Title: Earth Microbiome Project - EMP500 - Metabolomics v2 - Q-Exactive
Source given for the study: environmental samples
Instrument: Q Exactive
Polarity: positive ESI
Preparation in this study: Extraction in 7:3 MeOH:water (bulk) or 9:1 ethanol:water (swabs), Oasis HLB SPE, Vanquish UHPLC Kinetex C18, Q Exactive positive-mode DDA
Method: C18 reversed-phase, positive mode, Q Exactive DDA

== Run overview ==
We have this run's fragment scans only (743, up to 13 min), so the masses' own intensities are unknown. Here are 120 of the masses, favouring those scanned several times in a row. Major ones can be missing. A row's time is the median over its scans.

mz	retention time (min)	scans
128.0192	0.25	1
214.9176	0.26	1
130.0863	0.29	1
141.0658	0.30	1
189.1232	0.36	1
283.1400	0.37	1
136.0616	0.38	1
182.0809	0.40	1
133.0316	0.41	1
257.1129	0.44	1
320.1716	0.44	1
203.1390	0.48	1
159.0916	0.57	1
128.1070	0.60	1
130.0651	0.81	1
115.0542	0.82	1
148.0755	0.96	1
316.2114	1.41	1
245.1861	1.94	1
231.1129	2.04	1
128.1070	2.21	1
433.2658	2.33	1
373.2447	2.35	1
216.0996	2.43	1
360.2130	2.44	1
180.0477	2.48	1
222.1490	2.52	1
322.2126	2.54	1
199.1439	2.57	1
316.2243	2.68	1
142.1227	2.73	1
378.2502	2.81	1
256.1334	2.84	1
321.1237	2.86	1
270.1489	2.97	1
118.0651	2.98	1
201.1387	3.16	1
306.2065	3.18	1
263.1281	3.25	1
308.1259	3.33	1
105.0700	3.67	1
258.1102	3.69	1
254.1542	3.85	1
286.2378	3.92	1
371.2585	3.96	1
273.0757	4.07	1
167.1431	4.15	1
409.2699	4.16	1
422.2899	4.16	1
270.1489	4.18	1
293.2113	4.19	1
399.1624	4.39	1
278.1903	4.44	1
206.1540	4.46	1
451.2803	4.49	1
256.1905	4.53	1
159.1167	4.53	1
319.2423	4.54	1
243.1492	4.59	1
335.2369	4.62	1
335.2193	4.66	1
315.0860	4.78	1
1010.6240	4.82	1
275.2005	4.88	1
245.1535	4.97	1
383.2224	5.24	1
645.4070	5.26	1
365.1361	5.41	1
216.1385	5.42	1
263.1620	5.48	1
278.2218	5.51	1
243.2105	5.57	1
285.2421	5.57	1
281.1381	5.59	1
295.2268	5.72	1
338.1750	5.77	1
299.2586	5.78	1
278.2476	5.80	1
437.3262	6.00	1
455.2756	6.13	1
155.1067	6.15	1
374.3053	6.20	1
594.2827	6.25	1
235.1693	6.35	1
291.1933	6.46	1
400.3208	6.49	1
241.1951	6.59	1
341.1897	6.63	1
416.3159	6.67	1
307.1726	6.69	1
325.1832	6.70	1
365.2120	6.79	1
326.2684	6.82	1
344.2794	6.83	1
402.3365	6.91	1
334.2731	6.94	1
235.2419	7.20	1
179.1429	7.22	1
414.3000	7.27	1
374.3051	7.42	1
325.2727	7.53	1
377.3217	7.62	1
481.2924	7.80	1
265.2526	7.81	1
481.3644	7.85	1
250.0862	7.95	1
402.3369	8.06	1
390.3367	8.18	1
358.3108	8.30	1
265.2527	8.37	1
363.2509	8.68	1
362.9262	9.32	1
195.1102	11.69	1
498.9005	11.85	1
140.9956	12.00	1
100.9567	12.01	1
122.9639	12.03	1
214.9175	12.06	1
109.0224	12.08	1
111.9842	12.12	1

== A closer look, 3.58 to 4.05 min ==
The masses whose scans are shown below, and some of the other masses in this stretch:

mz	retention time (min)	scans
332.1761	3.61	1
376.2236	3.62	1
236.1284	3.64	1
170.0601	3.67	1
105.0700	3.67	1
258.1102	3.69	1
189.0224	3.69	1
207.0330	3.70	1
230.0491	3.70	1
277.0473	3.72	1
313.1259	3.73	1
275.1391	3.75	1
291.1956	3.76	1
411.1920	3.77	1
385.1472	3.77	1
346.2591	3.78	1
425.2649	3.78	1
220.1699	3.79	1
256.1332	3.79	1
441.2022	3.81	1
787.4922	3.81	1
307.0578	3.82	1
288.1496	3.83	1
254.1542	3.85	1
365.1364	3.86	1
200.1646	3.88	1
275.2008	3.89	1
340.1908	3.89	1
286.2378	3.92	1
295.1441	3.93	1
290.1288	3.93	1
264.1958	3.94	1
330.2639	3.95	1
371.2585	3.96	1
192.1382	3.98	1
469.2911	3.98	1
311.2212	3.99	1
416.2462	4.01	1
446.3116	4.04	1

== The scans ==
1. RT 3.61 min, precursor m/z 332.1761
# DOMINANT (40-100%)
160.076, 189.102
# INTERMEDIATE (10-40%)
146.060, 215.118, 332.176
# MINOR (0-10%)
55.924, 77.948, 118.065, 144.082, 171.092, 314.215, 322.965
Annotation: Candidate ion formulas, none certain: C21H22N3O+, score 0.87. The first would be C21H21N3O as [M+H]+. If C21H22N3O+: fragment formulas: 215.118 C13H15N2O+, 189.102 C11H13N2O+, 171.092 C11H11N2+, 160.076 C10H10NO+, 146.060 C9H8NO+, 144.082 C10H10N+, 118.065 C8H8N+. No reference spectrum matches.

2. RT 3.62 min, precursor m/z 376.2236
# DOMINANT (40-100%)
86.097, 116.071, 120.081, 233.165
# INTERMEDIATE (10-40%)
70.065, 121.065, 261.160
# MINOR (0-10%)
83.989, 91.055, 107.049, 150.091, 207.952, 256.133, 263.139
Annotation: Tentatively Leu-Phe-Pro, CC(C)CC(N)C(=O)NC(Cc1ccccc1)C(=O)N1CCCC1C(=O)O or a related isomer (C20H29N3O4, [M+H]+). Class: Carboxylic acids and derivatives.
Assigned peaks:
  m/z 70.065 C4H8N+
  m/z 86.097 C5H12N+
  m/z 107.049 C7H7O+
  m/z 116.071 C5H10NO2+
  m/z 120.081 C8H10N+
  m/z 121.065 C8H9O+
  m/z 233.165 C14H21N2O+
  m/z 256.133 C16H18NO2+
  m/z 261.160 C15H21N2O2+
Ranked candidates for C20H29N3O4 [M+H]+:
  Leu-Phe-Pro, CC(C)CC(N)C(=O)NC(Cc1ccccc1)C(=O)N1CCCC1C(=O)O 0.13
  Ile-Phe-Pro, CCC(C)C(N)C(=O)NC(Cc1ccccc1)C(=O)N1CCCC1C(=O)O 0.09
  Phe-Leu-Pro, CC(C)CC(NC(=O)C(N)Cc1ccccc1)C(=O)N1CCCC1C(=O)O 0.04
  Phe-Ile-Pro, CCC(C)C(NC(=O)C(N)Cc1ccccc1)C(=O)N1CCCC1C(=O)O 0.04
  none of these 0.70

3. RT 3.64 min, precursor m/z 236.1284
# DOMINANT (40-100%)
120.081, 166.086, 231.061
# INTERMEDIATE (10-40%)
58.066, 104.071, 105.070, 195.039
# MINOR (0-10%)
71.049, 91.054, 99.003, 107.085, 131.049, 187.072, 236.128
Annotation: C13H18NO3+; most likely C13H17NO3 as [M+H]+. No structure assigned. This scan alone may not settle the call.
Assigned peaks:
  m/z 58.066 C3H8N+
  m/z 71.049 C4H7O+
  m/z 91.054 C7H7+
  m/z 104.071 C4H10NO2+
  m/z 105.070 C8H9+
  m/z 107.085 C8H11+
  m/z 120.081 C8H10N+
  m/z 166.086 C9H12NO2+ (loss of C4H6O)
  m/z 236.128 precursor
Ranked candidates for C13H17NO3 [M+H]+:
  4-ethoxy-N-(3-oxobutan-2-yl)benzamide, CCOc1ccc(C(=O)NC(C)C(C)=O)cc1 0.16
  (4-ethoxyphenyl)-morpholin-4-ylmethanone, CCOc1ccc(C(=O)N2CCOCC2)cc1 0.09
  none of these 0.75

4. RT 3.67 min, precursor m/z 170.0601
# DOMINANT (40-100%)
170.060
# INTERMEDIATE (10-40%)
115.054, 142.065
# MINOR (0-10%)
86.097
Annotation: Ion formula C11H8NO+; adduct and structure open.
Assigned peaks:
  m/z 115.054 C9H7+ (loss of C2HNO)
  m/z 142.065 C10H8N+ (loss of CO)
  m/z 170.060 precursor
Ranked candidates:
  3-amino-2-naphthoic acid, Nc1cc2ccccc2cc1C(=O)O as [M+H-H2O]+ 0.26
  8bH-indeno[1,2-c]pyrrol-3-one, O=C1N=CC2C1=Cc1ccccc12 as [M+H]+ 0.03
  none of these 0.71

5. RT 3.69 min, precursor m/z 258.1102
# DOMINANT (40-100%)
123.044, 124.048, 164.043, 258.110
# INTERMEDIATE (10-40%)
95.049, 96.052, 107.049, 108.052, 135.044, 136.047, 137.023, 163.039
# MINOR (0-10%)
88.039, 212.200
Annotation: Comes out with scan 3, and together they fit one molecule, C13H17NO3, as [M+H]+ there and [M+Na]+ here. That would make the ion C13H17NNaO3+.
Assigned peaks:
  m/z 88.039 C3H6NO2+
  m/z 95.049 C6H7O+
  m/z 107.049 C7H7O+
  m/z 123.044 C7H7O2+
  m/z 135.044 C8H7O2+
  m/z 137.023 C7H5O3+
  m/z 163.039 C9H7O3+ (loss of C4H10NNa)
  m/z 258.110 precursor

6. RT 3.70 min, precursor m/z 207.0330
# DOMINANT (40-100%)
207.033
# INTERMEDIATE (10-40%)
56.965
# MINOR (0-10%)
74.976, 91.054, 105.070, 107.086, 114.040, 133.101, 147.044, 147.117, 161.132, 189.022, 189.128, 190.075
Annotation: Losses from the precursor: H2O to 189.022. Formula: undetermined. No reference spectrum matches.

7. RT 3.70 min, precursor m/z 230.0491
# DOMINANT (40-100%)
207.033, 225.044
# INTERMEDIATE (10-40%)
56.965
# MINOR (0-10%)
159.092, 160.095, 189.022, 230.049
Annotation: Likely siloxane background ion.

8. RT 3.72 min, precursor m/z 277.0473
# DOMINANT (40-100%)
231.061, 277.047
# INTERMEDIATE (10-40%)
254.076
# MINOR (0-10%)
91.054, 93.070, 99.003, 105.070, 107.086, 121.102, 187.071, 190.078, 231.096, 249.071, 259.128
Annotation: By mass alone: 107.086 C8H11+, 91.054 C7H7+. Formula: undetermined. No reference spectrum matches.

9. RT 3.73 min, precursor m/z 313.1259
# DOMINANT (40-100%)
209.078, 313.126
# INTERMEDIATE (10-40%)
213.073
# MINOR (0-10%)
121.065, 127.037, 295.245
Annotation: [M+Na]+ of C13H22O7; best candidate, uncertain: COC(=O)CC(C)OC(=O)CC(C)OC(=O)CC(C)O.
Assigned peaks:
  m/z 127.037 C4H8NaO3+
  m/z 209.078 C9H14NaO4+
  m/z 213.073 C8H14NaO5+
  m/z 313.126 precursor
Ranked candidates for C13H22O7 [M+Na]+:
  COC(=O)CC(C)OC(=O)CC(C)OC(=O)CC(C)O 0.61
  none of these 0.39

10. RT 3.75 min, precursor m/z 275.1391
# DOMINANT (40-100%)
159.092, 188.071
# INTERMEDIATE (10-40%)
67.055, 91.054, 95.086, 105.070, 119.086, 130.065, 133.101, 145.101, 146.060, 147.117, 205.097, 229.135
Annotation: C15H19N2O3+; most likely C15H18N2O3 as [M+H]+. No structure assigned. Class: Carboxylic acids and derivatives.
Assigned peaks:
  m/z 67.055 C5H7+
  m/z 91.054 C7H7+
  m/z 95.086 C7H11+
  m/z 105.070 C8H9+
  m/z 119.086 C9H11+
  m/z 130.065 C9H8N+
  m/z 133.101 C10H13+
  m/z 145.101 C11H13+
  m/z 146.060 C9H8NO+
  m/z 147.117 C11H15+
  m/z 159.092 C10H11N2+
  m/z 188.071 C11H10NO2+ (loss of C4H9NO)
  m/z 205.097 C11H13N2O2+ (loss of C4H6O)
Ranked candidates for C15H18N2O3 [M+H]+:
  C4:0 N-Acyl Tryptophan, CCCC(=O)NC(Cc1c[nH]c2ccccc12)C(=O)O (in silico) 0.12
  3-(1H-indol-3-yl)-2-(2-methylpropanamido)propanoic acid, CC(C)C(=O)NC(Cc1c[nH]c2ccccc12)C(=O)O 0.05
  none of these 0.83

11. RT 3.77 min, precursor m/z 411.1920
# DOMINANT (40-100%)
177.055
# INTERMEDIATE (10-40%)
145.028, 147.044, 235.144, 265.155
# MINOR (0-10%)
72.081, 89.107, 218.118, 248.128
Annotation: Likely COc1cc(C=CC(=O)NCCCCNC(=O)C=Cc2ccc(O)cc2)ccc1O (C23H26N2O5, [M+H]+). Class: Cinnamic acids and derivatives.
Assigned peaks:
  m/z 145.028 C9H5O2+
  m/z 147.044 C9H7O2+ coumaroyl acylium
  m/z 177.055 C10H9O3+ feruloyl acylium
  m/z 218.118 C13H16NO2+ from *CCCCNC(=O)C=Cc1ccc(O)cc1
  m/z 235.144 C13H19N2O2+ from *NCCCCNC(=O)C=Cc1ccc(O)cc1
  m/z 265.155 C14H21N2O3+
Ranked candidates for C23H26N2O5 [M+H]+:
  COc1cc(C=CC(=O)NCCCCNC(=O)C=Cc2ccc(O)cc2)ccc1O 0.73
  Coumaroyl feruloylputrescine, COc1cc(C=CC(=O)N(CCCCN)C(=O)C=Cc2ccc(O)cc2)ccc1O 0.04
  none of these 0.23

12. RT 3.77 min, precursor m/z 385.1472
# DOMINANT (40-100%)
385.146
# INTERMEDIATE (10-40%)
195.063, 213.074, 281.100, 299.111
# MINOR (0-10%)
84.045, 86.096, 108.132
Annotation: By mass alone: 86.096 C5H12N+, 84.045 C4H6NO+. Commonly read as 86.096 (leucine or isoleucine immonium), though other structures fit. Formula: undetermined. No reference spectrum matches.

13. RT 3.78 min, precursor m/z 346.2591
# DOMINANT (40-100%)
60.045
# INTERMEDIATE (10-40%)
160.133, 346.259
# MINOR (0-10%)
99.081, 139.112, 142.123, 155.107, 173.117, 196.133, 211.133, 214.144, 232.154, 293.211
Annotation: C18H36NO5+; most likely C18H35NO5 as [M+H]+. No structure assigned. This scan alone may not settle the call.
Assigned peaks:
  m/z 60.045 C2H6NO+
  m/z 99.081 C6H11O+
  m/z 139.112 C9H15O+
  m/z 142.123 C8H16NO+
  m/z 160.133 C8H18NO2+
  m/z 173.117 C9H17O3+
  m/z 232.154 C11H22NO4+
  m/z 346.259 precursor
Ranked candidates for C18H35NO5 [M+H]+:
  Broussonetine D, O=C(CCCCO)CCCCCCCCC1NC(CO)C(O)C1O 0.06
  Broussonetine C, O=C(CCCO)CCCCCCCCCC1NC(CO)C(O)C1O 0.05
  none of these 0.89

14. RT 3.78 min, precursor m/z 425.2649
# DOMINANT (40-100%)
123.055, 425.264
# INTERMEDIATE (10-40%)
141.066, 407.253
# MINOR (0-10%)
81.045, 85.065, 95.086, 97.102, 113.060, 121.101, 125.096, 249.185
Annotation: Formula C22H36N2O6 ([M+H]+), rings plus double bonds: 6. No structure assigned.
Assigned peaks:
  m/z 81.045 C4H5N2+
  m/z 85.065 C5H9O+
  m/z 113.060 C6H9O2+
  m/z 123.055 C6H7N2O+
  m/z 141.066 C6H9N2O2+
  m/z 249.185 C16H25O2+
  m/z 407.253 C22H35N2O5+ (loss of H2O)
  m/z 425.264 precursor

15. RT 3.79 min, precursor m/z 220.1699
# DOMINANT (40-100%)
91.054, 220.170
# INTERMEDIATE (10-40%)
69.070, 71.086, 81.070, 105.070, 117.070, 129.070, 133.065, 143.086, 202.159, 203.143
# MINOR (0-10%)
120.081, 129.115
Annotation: [M+H]+ of C14H21NO; best candidate, uncertain: 2-amino-6-methyl-1-phenylheptan-3-one, CC(C)CCC(=O)C(N)Cc1ccccc1. Class: Benzene and substituted derivatives.
Assigned peaks:
  m/z 69.070 C5H9+
  m/z 71.086 C5H11+
  m/z 81.070 C6H9+
  m/z 91.054 C7H7+
  m/z 105.070 C8H9+
  m/z 117.070 C9H9+
  m/z 120.081 C8H10N+
  m/z 133.065 C9H9O+ (loss of C5H13N)
  m/z 143.086 C11H11+
  m/z 202.159 C14H20N+ (loss of H2O)
  m/z 203.143 C14H19O+ (loss of NH3)
  m/z 220.170 precursor
Ranked candidates for C14H21NO [M+H]+:
  2-amino-6-methyl-1-phenylheptan-3-one, CC(C)CCC(=O)C(N)Cc1ccccc1 0.57
  2-amino-1-phenyloctan-3-one, CCCCCC(=O)C(N)Cc1ccccc1 0.03
  none of these 0.40

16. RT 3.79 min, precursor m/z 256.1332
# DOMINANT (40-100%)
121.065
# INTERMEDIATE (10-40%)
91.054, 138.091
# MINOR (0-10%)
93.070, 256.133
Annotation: [M+H]+ of C16H17NO2; best candidate, uncertain: N-[2-(4-hydroxyphenyl)ethyl]-2-phenylacetamide, O=C(Cc1ccccc1)NCCc1ccc(O)cc1.
Assigned peaks:
  m/z 91.054 C7H7+
  m/z 121.065 C8H9O+
  m/z 138.091 C8H12NO+
  m/z 256.133 precursor
Ranked candidates for C16H17NO2 [M+H]+:
  N-[2-(4-hydroxyphenyl)ethyl]-2-phenylacetamide, O=C(Cc1ccccc1)NCCc1ccc(O)cc1 0.68
  none of these 0.32

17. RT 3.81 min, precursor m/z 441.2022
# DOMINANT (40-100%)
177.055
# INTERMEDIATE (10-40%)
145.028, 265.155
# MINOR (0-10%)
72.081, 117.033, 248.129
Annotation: Tentative: Diferuloyl putrescine (C24H28N2O6, [M+H]+), COc1cc(C=CC(=O)NCCCCNC(=O)C=Cc2ccc(O)c(OC)c2)ccc1O, or a close isomer. Compound class: Phenols.
Assigned peaks:
  m/z 117.033 C8H5O+
  m/z 145.028 C9H5O2+
  m/z 177.055 C10H9O3+
  m/z 248.129 C14H18NO3+
  m/z 265.155 C14H21N2O3+

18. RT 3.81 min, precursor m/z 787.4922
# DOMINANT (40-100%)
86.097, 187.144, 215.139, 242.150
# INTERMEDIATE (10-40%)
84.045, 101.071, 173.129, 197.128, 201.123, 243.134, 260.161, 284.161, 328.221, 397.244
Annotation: C36H67N8O11+; most likely C36H66N8O11 as [M+H]+. No structure assigned. Class: Carboxylic acids and derivatives.
Assigned peaks:
  m/z 84.045 C4H6NO+
  m/z 86.097 C5H12N+
  m/z 101.071 C4H9N2O+
  m/z 173.129 C8H17N2O2+
  m/z 187.144 C9H19N2O2+
  m/z 197.128 C10H17N2O2+
  m/z 201.123 C9H17N2O3+
  m/z 215.139 C10H19N2O3+
  m/z 242.150 C11H20N3O3+
  m/z 243.134 C11H19N2O4+
  m/z 260.161 C11H22N3O4+
  m/z 328.221 C14H28N6O3+•

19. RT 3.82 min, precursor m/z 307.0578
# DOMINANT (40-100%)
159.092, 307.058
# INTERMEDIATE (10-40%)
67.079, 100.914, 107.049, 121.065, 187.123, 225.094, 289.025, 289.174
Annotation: Tentative composition C16H12NaO5+. This ion alone may not settle the call.

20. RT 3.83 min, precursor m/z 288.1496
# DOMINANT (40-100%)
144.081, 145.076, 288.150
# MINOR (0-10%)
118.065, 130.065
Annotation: C19H18N3+; most likely C19H17N3 as [M+H]+. No structure assigned. Class: Indoles and derivatives.
Assigned peaks:
  m/z 144.081 C10H10N+
  m/z 145.076 C9H9N2+
  m/z 288.150 precursor

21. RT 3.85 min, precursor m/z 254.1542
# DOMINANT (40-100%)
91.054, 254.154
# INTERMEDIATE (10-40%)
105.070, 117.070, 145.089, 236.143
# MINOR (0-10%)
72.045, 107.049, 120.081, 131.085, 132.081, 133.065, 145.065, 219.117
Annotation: C17H20NO+; most likely C17H19NO as [M+H]+. No structure assigned.
Assigned peaks:
  m/z 72.045 C3H6NO+
  m/z 91.054 C7H7+
  m/z 105.070 C8H9+
  m/z 107.049 C7H7O+
  m/z 117.070 C9H9+
  m/z 120.081 C8H10N+
  m/z 131.085 C10H11+
  m/z 132.081 C9H10N+
  m/z 133.065 C9H9O+
  m/z 145.065 C10H9O+
  m/z 145.089 C10H11N+•
  m/z 219.117 C17H15+ (loss of H2O + NH3)
  m/z 236.143 C17H18N+ (loss of H2O)
  m/z 254.154 precursor
Ranked candidates for C17H19NO [M+H]+:
  2-amino-1,5-diphenylpentan-3-one, NC(Cc1ccccc1)C(=O)CCc1ccccc1 0.25
  none of these 0.75

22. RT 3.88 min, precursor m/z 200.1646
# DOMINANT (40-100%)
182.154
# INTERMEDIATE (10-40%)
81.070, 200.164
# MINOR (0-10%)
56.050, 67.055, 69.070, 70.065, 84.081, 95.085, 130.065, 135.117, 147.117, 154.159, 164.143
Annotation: C11H22NO2+; most likely C11H21NO2 as [M+H]+. No structure assigned.
Assigned peaks:
  m/z 56.050 C3H6N+
  m/z 67.055 C5H7+
  m/z 81.070 C6H9+
  m/z 84.081 C5H10N+
  m/z 95.085 C7H11+
  m/z 135.117 C10H15+
  m/z 147.117 C11H15+ (loss of 2 H2O + NH3)
  m/z 182.154 C11H20NO+ (loss of H2O)
  m/z 200.164 precursor
Ranked candidates:
  11-iminoundecanoic acid, N=CCCCCCCCCCC(=O)O as [M+H]+ 0.25
  11-amino-10-hydroxyundecanoic acid, NCC(O)CCCCCCCCC(=O)O as [M+H-H2O]+ 0.08
  none of these 0.67

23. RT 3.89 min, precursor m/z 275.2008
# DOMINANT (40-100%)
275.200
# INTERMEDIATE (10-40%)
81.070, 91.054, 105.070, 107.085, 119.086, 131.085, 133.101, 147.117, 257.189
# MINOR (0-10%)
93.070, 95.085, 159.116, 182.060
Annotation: Ion formula C18H27O2+; adduct and structure open. Class: Fatty Acyls.
Assigned peaks:
  m/z 81.070 C6H9+
  m/z 91.054 C7H7+
  m/z 93.070 C7H9+
  m/z 95.085 C7H11+
  m/z 105.070 C8H9+
  m/z 107.085 C8H11+
  m/z 119.086 C9H11+
  m/z 131.085 C10H11+
  m/z 133.101 C10H13+
  m/z 147.117 C11H15+
  m/z 159.116 C12H15+
  m/z 257.189 C18H25O+ (loss of H2O)
  m/z 275.200 precursor

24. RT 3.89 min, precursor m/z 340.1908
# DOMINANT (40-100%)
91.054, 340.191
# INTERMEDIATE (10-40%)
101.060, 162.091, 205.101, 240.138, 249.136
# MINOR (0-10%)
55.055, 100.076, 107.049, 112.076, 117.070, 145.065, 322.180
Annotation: Ion formula C21H26NO3+; adduct and structure open.
Assigned peaks:
  m/z 55.055 C4H7+
  m/z 91.054 C7H7+
  m/z 100.076 C5H10NO+
  m/z 101.060 C5H9O2+
  m/z 107.049 C7H7O+
  m/z 112.076 C6H10NO+
  m/z 117.070 C9H9+
  m/z 145.065 C10H9O+
  m/z 162.091 C10H12NO+
  m/z 205.101 C16H13+
  m/z 240.138 C16H18NO+
  m/z 249.136 C14H19NO3+•
  m/z 322.180 C21H24NO2+ (loss of H2O)
  m/z 340.191 precursor

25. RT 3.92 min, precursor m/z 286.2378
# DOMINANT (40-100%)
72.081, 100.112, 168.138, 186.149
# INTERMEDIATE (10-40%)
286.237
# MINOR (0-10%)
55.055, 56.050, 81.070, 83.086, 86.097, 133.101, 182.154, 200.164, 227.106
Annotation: Ion formula C16H32NO3+; adduct and structure open.
Assigned peaks:
  m/z 72.081 C4H10N+
  m/z 86.097 C5H12N+
  m/z 100.112 C6H14N+
  m/z 168.138 C10H18NO+
  m/z 182.154 C11H20NO+
  m/z 186.149 C10H20NO2+
  m/z 200.164 C11H22NO2+ (loss of C5H10O)
  m/z 286.237 precursor

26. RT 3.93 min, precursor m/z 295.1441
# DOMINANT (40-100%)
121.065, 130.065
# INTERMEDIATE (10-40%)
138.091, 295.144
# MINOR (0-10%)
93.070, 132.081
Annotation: Ion formula C18H19N2O2+; adduct and structure open. Class: Indoles and derivatives.
Assigned peaks:
  m/z 121.065 C8H9O+
  m/z 130.065 C9H8N+
  m/z 138.091 C8H12NO+
  m/z 295.144 precursor

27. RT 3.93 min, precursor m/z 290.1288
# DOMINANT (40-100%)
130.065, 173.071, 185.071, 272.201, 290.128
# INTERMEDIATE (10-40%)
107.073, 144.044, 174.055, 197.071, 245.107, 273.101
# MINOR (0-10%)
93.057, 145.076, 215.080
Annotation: Ion formula C18H16N3O+; adduct and structure open.
Assigned peaks:
  m/z 107.073 C7H9N+•
  m/z 130.065 C9H8N+
  m/z 144.044 C9H6NO+
  m/z 145.076 C9H9N2+
  m/z 173.071 C10H9N2O+
  m/z 185.071 C11H9N2O+
  m/z 197.071 C12H9N2O+ (loss of C6H7N)
  m/z 245.107 C17H13N2+ (loss of CH3NO)
  m/z 273.101 C18H13N2O+ (loss of NH3)
  m/z 290.128 precursor
Ranked candidates for C18H15N3O [M+H]+:
  2,2-bis(1H-indol-3-yl)acetamide, NC(=O)C(c1c[nH]c2ccccc12)c1c[nH]c2ccccc12 0.13
  O=C1CC2c3ccccc3NC2c2[nH]c3ccccc3c2N1 0.07
  O=C(NCc1c[nH]c2ccccc12)c1cc2ccccc2[nH]1 (in silico) 0.05
  3-(1H-indol-3-ylmethyl)-1,3-dihydro-1,4-benzodiazepin-2-one, O=C1Nc2ccccc2C=NC1Cc1c[nH]c2ccccc12 0.04
  none of these 0.71

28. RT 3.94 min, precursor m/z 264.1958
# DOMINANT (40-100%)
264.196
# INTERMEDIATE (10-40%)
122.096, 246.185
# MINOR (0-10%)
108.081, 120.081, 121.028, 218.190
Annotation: Tentatively 2-(heptylamino)-3-phenylpropanoic acid, CCCCCCCNC(Cc1ccccc1)C(=O)O or a related isomer (C16H25NO2, [M+H]+).
Assigned peaks:
  m/z 108.081 C7H10N+
  m/z 120.081 C8H10N+
  m/z 121.028 C7H5O2+
  m/z 122.096 C8H12N+
  m/z 218.190 C15H24N+ (loss of CH2O2)
  m/z 246.185 C16H24NO+ (loss of H2O)
  m/z 264.196 precursor
Ranked candidates for C16H25NO2 [M+H]+:
  2-(heptylamino)-3-phenylpropanoic acid, CCCCCCCNC(Cc1ccccc1)C(=O)O 0.23
  CCCCCC(C)NC(Cc1ccccc1)C(=O)O 0.05
  none of these 0.72

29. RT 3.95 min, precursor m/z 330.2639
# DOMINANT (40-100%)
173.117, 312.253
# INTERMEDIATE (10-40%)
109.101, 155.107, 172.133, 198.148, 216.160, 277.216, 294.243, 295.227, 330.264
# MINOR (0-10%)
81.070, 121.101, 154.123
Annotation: Ion formula C18H36NO4+; adduct and structure open.
Assigned peaks:
  m/z 81.070 C6H9+
  m/z 109.101 C8H13+
  m/z 121.101 C9H13+
  m/z 154.123 C9H16NO+
  m/z 155.107 C9H15O2+
  m/z 172.133 C9H18NO2+
  m/z 173.117 C9H17O3+
  m/z 198.148 C11H20NO2+
  m/z 216.160 C11H22NO3+
  m/z 277.216 C18H29O2+ (loss of 2 H2O + NH3)
  m/z 294.243 C18H32NO2+ (loss of 2 H2O)
  m/z 295.227 C18H31O3+ (loss of H2O + NH3)
  m/z 312.253 C18H34NO3+ (loss of H2O)
  m/z 330.264 precursor

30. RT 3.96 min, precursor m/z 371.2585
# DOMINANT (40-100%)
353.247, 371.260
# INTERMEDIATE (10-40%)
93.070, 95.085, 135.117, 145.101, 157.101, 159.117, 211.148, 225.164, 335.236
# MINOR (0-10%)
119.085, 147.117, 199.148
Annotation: Ion formula C24H35O3+; adduct and structure open. Class: Steroids and steroid derivatives.
Assigned peaks:
  m/z 93.070 C7H9+
  m/z 95.085 C7H11+
  m/z 119.085 C9H11+
  m/z 135.117 C10H15+
  m/z 145.101 C11H13+
  m/z 147.117 C11H15+
  m/z 157.101 C12H13+
  m/z 159.117 C12H15+
  m/z 199.148 C15H19+
  m/z 211.148 C16H19+
  m/z 225.164 C17H21+
  m/z 335.236 C24H31O+ (loss of 2 H2O)
  m/z 353.247 C24H33O2+ (loss of H2O)
  m/z 371.260 precursor

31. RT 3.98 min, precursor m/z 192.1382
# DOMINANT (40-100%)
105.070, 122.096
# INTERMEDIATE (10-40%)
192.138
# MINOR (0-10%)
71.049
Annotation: C12H18NO+; most likely C12H17NO as [M+H]+. No structure assigned.
Assigned peaks:
  m/z 71.049 C4H7O+
  m/z 105.070 C8H9+ (loss of C4H9NO)
  m/z 122.096 C8H12N+ (loss of C4H6O)
  m/z 192.138 precursor

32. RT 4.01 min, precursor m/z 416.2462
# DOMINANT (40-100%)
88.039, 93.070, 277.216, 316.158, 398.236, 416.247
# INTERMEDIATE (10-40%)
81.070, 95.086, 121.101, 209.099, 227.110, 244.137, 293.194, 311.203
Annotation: C21H38NO5S+; most likely C21H37NO5S as [M+H]+. No structure assigned.
Assigned peaks:
  m/z 81.070 C6H9+
  m/z 88.039 C3H6NO2+
  m/z 93.070 C7H9+
  m/z 95.086 C7H11+
  m/z 121.101 C9H13+
  m/z 209.099 C12H17OS+
  m/z 227.110 C12H19O2S+
  m/z 244.137 C12H22NO2S+
  m/z 277.216 C18H29O2+
  m/z 293.194 C18H29OS+
  m/z 311.203 C18H31O2S+
  m/z 316.158 C15H26NO4S+
  m/z 398.236 C21H36NO4S+ (loss of H2O)
  m/z 416.247 precursor
Ranked candidates for C21H37NO5S [M+H]+:
  CCCCCC(O)C(C=C=CCCCCCCCC(=O)O)SCC(N)C(=O)O (in silico) 0.10
  none of these 0.90

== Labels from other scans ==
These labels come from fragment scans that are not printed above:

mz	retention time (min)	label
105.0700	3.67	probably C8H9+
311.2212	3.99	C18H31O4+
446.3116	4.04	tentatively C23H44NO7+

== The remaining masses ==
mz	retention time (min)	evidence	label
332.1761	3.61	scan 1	unknown
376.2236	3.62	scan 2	tentatively Leu-Phe-Pro or an isomer, C20H29N3O4 [M+H]+
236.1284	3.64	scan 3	probably C13H17NO3 [M+H]+
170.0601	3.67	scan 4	C11H8NO+
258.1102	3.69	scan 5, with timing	probably [M+Na]+ of the molecule that gives 236.1284 (C13H17NO3)
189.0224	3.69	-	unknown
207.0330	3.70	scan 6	unknown
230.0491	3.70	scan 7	probably a siloxane background ion
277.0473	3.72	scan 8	unknown
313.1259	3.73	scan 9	tentatively COC(=O)CC(C)OC(=O)CC(C)OC(=O)CC(C)O, C13H22O7 [M+Na]+
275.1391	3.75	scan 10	probably C15H18N2O3 [M+H]+
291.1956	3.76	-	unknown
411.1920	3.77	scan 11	likely COc1cc(C=CC(=O)NCCCCNC(=O)C=Cc2ccc(O)cc2)ccc1O, C23H26N2O5 [M+H]+
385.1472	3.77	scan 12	unknown
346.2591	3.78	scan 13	probably C18H35NO5 [M+H]+
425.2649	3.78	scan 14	probably C22H36N2O6 [M+H]+
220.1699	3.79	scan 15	tentatively 2-amino-6-methyl-1-phenylheptan-3-one, C14H21NO [M+H]+
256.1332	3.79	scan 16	tentatively N-[2-(4-hydroxyphenyl)ethyl]-2-phenylacetamide, C16H17NO2 [M+H]+
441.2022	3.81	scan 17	tentatively Diferuloyl putrescine or an isomer, C24H28N2O6 [M+H]+
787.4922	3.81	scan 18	probably C36H66N8O11 [M+H]+
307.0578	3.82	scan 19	tentatively C16H12NaO5+
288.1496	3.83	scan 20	probably C19H17N3 [M+H]+
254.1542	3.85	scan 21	probably C17H19NO [M+H]+
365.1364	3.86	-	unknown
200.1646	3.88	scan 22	probably C11H21NO2 [M+H]+
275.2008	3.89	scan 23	C18H27O2+
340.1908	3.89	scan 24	C21H26NO3+
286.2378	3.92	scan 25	C16H32NO3+
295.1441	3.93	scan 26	C18H19N2O2+
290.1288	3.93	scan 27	C18H16N3O+
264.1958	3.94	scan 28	tentatively 2-(heptylamino)-3-phenylpropanoic acid or an isomer, C16H25NO2 [M+H]+
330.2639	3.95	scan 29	C18H36NO4+
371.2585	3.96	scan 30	C24H35O3+
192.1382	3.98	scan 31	probably C12H17NO [M+H]+
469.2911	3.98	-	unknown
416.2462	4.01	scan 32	probably C21H37NO5S [M+H]+

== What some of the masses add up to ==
- At 3.64 min, 2 masses probably come from one molecule, C13H17NO3: 236.1284 [M+H]+ and 258.1102 [M+Na]+.